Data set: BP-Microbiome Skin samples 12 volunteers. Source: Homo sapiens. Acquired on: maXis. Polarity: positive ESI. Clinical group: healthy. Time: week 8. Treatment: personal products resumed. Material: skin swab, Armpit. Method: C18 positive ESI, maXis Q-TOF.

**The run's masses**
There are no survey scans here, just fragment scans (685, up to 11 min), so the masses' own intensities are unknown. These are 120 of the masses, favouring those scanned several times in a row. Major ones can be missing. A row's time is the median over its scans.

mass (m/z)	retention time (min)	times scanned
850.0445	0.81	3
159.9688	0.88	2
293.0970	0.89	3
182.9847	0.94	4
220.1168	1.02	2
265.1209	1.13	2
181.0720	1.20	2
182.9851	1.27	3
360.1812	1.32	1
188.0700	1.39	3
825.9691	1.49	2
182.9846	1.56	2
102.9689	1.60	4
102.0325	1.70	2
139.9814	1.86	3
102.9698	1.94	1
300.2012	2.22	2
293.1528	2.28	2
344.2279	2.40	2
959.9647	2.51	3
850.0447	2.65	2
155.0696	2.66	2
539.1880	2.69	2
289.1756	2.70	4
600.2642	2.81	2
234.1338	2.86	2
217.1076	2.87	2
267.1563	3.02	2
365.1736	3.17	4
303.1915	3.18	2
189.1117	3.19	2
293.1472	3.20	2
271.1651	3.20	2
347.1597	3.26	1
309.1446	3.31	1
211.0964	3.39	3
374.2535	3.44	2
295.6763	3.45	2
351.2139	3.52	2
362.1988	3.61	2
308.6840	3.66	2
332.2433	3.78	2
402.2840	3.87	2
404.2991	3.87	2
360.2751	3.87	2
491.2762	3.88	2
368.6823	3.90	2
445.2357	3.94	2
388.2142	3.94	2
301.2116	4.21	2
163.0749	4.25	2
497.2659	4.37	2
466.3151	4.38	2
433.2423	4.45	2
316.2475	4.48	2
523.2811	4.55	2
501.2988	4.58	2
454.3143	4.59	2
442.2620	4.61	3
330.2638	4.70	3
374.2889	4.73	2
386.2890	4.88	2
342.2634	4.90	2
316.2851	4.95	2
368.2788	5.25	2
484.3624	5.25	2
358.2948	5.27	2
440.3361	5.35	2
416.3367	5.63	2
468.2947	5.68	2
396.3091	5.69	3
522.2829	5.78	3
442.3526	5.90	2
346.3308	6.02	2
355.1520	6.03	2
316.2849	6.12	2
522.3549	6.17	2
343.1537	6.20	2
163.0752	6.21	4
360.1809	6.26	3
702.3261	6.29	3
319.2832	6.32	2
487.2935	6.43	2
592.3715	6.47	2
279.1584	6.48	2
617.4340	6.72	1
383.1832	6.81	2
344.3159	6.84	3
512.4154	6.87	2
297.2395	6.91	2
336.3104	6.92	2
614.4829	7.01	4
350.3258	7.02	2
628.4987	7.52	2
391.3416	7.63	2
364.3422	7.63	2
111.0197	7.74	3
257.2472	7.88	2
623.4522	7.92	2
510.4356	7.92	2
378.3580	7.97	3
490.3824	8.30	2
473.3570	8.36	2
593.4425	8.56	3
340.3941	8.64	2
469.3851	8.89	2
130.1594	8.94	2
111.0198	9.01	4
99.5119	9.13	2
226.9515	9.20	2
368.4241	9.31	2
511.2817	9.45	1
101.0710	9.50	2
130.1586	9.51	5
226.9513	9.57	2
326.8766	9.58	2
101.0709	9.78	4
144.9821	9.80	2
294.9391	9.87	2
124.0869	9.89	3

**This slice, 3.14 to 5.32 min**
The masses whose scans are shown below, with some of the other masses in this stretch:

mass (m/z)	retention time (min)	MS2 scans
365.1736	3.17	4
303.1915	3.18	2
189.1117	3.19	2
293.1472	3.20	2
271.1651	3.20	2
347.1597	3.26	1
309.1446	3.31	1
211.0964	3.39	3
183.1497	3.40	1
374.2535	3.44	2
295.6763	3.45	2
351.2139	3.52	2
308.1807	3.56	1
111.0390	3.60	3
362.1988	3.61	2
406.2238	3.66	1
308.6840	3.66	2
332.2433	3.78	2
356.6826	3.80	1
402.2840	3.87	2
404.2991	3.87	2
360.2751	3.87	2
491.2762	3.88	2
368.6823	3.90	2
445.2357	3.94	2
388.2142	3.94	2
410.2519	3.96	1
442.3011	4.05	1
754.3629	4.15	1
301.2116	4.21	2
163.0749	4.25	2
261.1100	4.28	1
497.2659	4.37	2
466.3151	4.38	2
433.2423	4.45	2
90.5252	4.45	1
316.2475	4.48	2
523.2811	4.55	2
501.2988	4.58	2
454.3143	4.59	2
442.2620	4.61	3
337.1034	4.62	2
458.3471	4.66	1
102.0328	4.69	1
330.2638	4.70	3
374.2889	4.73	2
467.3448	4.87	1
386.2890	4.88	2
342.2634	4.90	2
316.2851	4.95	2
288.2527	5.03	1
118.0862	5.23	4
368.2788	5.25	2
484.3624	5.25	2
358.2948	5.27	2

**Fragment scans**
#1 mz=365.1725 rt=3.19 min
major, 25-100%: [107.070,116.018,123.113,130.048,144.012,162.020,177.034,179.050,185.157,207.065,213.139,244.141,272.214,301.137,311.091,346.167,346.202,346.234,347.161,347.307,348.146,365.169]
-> Losses from the precursor: NH3 to 348.146, H2O to 347.161. Low-mass fragments fit 107.070 C4H11O3+. Formula: undetermined. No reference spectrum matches.

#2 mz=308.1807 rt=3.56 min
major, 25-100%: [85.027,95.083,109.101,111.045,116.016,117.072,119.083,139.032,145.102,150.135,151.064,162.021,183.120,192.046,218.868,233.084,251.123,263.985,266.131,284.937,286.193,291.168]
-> Low-mass fragments fit 145.102 C11H13+, 109.101 C8H13+. Formula: undetermined. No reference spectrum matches.

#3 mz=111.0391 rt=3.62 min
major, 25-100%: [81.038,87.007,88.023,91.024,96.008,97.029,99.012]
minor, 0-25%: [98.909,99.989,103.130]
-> Formula: undetermined. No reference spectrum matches.

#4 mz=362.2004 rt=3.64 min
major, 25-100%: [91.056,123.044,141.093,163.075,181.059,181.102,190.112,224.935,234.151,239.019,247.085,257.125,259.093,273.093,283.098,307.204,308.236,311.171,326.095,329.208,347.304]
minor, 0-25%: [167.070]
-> Formula: undetermined. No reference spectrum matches.

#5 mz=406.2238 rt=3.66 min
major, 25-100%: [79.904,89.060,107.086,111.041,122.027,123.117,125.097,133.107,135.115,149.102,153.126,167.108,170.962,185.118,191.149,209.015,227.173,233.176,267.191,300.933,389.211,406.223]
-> Low-mass fragments fit 125.097 C8H13O+, 123.117 C9H15+, 107.086 C8H11+, 89.060 C4H9O2+. Possible markers: 89.060 (polyethylene glycol unit). Formula: undetermined. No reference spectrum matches.

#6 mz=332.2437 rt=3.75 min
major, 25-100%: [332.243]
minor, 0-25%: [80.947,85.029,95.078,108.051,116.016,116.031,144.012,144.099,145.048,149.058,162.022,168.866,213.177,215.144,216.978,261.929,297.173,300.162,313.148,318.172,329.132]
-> Low-mass fragments fit 85.029 C4H5O2+. Formula: undetermined. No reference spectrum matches.

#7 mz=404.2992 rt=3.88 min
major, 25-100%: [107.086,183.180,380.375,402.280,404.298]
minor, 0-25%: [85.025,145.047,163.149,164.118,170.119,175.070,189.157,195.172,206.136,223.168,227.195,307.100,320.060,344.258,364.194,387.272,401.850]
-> Losses from the precursor: NH3 to 387.272. Low-mass fragments fit 170.119 C9H16NO2+, 163.149 C12H19+, 107.086 C8H11+. Formula: undetermined. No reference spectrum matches.

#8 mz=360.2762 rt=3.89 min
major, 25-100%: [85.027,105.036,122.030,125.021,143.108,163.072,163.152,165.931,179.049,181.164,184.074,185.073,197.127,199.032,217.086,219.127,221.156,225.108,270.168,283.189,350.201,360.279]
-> Low-mass fragments fit 143.108 C8H15O2+. Formula: undetermined. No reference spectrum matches.

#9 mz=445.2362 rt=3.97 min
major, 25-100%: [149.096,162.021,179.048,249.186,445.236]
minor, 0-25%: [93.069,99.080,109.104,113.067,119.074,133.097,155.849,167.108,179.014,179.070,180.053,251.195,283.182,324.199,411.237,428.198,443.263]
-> Losses from the precursor: C6H10O5 to 283.182. C21H37N2O6S+; most likely C21H36N2O6S as [M+H]+. No structure assigned. This scan alone may not settle the call. Estimated probability 0.73.

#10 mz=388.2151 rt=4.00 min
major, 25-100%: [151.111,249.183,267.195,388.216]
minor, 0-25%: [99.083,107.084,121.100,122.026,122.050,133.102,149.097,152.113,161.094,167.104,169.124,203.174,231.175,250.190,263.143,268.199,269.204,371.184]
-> Low-mass fragments fit 133.102 C10H13+. Formula: undetermined. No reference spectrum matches.

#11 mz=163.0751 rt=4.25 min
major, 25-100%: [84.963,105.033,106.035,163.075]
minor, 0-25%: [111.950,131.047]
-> C10H11O2+; most likely C10H10O2 as [M+H]+. No structure assigned.

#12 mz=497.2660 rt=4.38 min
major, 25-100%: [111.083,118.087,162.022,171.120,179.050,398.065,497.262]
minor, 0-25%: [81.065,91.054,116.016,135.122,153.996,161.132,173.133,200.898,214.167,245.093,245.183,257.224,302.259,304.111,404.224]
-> C23H42N2NaO6S+; most likely C23H42N2O6S as [M+Na]+. No structure assigned. Estimated probability 0.72. Likely class: Carboxylic acids and derivatives. Another ion of the same compound would help confirm this.

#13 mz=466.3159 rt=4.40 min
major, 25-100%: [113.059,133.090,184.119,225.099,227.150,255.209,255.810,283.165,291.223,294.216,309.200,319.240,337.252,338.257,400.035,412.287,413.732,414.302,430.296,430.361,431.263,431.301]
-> Losses from the precursor: 2 H2O to 430.296. Tentative composition C26H44NO6+.

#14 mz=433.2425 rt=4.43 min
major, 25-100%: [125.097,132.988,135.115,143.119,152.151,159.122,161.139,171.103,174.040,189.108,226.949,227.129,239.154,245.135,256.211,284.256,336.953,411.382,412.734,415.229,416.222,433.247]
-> Losses from the precursor: H2O to 415.229. Low-mass fragments fit 161.139 C6H17N4O+. Formula: undetermined. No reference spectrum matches.

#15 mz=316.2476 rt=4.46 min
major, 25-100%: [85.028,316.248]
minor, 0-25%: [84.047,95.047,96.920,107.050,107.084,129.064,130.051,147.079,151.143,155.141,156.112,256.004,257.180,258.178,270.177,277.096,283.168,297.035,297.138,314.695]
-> Fragment formulas: 130.051 C5H8NO3+, 85.028 C4H5O2+. Tentative composition C17H34NO4+.

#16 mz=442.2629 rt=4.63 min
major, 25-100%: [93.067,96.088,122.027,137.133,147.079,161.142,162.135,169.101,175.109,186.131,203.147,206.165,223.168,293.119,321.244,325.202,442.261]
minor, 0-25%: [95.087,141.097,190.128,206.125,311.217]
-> Low-mass fragments fit 169.101 C13H13+, 137.133 C10H17+. Formula: undetermined. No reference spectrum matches.

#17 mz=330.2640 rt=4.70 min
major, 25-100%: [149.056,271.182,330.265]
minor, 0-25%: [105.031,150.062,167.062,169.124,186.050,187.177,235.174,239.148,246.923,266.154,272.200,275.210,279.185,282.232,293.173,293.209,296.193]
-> Tentative composition C18H36NO4+. This scan alone may not settle the call. Much of the strong signal is not assigned to this ion.

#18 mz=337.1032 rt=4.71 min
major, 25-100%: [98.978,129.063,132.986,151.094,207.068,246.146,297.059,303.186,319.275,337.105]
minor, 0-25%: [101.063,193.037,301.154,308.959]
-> Tentative composition C18H18NaO5+. Another ion of the same compound would help confirm this. Much of the strong signal is not assigned to this ion.

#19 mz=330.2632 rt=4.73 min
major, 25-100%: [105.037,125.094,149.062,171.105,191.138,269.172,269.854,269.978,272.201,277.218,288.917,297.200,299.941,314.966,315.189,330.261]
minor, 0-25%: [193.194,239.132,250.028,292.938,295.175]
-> Tentative composition C18H36NO4+. This scan alone may not settle the call. Much of the strong signal is not assigned to this ion.

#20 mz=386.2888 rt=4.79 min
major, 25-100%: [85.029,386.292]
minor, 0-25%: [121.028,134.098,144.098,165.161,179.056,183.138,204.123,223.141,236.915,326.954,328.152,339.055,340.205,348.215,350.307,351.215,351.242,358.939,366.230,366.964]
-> Tentative composition C21H40NO5+. This scan alone may not settle the call.

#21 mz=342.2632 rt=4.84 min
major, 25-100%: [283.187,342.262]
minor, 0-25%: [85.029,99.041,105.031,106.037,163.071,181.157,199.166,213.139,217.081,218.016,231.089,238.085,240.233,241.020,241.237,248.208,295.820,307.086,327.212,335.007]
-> Losses from the precursor: C3H9N to 283.187. Composition C19H36NO4+; not identified further. This scan alone may not settle the call. Much of the strong signal is not assigned to this ion.

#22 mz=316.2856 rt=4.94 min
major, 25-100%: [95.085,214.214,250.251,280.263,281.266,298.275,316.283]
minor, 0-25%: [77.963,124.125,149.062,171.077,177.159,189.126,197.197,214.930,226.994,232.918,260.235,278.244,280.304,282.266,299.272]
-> Losses from the precursor: H2O to 298.275, 2 H2O to 280.263. Assigned product ions: 298.275 C18H36NO2+, 280.263 C18H34NO+, 250.251 C17H32N+, 95.085 C7H11+. Tentative composition C18H38NO3+. Much of the strong signal is not assigned to this ion.

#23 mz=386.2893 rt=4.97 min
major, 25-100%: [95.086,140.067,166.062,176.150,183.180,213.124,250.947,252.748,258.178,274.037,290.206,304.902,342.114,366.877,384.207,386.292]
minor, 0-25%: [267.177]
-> Tentative composition C21H40NO5+. This scan alone may not settle the call. Much of the strong signal is not assigned to this ion.

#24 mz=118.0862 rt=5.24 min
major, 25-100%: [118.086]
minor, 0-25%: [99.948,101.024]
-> Tentative composition C5H12NO2+. This scan alone may not settle the call.

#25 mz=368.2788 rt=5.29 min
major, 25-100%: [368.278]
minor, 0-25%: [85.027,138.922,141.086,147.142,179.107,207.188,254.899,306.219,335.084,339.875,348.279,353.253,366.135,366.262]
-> Tentative composition C21H38NO4+. This scan alone may not settle the call.

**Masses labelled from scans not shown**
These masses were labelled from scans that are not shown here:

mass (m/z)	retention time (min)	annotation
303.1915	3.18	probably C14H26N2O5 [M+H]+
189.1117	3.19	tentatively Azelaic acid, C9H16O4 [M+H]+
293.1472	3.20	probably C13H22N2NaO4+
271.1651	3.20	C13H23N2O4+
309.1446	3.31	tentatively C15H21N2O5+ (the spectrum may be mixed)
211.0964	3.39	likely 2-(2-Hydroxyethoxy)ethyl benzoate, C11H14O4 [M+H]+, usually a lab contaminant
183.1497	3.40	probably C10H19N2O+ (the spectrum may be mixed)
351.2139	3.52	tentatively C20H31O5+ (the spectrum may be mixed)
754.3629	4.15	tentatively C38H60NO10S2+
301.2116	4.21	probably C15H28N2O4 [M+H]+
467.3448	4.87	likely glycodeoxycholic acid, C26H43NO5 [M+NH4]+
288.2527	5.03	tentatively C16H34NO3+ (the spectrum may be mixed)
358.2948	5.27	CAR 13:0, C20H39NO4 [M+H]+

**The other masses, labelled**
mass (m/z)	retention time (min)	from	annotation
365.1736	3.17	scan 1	unknown
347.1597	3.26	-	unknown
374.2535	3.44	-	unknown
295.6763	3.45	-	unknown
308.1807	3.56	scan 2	unknown
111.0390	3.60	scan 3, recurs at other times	unknown (perhaps background, or a peak's tail)
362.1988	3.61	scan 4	unknown
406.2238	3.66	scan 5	unknown
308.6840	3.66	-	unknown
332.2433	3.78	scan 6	unknown
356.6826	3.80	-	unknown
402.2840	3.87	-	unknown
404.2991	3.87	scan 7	unknown
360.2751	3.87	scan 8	unknown
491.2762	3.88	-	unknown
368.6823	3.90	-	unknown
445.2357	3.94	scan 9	probably C21H36N2O6S [M+H]+
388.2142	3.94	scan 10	unknown
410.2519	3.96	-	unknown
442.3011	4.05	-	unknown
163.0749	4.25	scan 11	probably C10H10O2 [M+H]+
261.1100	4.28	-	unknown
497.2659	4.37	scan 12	probably C23H42N2O6S [M+Na]+
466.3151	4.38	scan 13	tentatively C26H44NO6+
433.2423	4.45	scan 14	unknown
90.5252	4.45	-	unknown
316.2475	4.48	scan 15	tentatively C17H34NO4+
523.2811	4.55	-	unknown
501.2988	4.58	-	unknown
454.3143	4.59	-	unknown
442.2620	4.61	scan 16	unknown
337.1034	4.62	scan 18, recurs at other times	tentatively C18H18NaO5+ (the spectrum may be mixed) (perhaps background, or a peak's tail)
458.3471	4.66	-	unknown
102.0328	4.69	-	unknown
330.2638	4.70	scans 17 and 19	tentatively C18H36NO4+ (the spectrum may be mixed)
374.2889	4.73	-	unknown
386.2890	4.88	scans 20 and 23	tentatively C21H40NO5+
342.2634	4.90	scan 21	probably C19H36NO4+ (the spectrum may be mixed)
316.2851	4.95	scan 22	tentatively C18H38NO3+ (the spectrum may be mixed)
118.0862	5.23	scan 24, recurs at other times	tentatively C5H12NO2+ (perhaps background, or a peak's tail)
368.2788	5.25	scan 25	tentatively C21H38NO4+
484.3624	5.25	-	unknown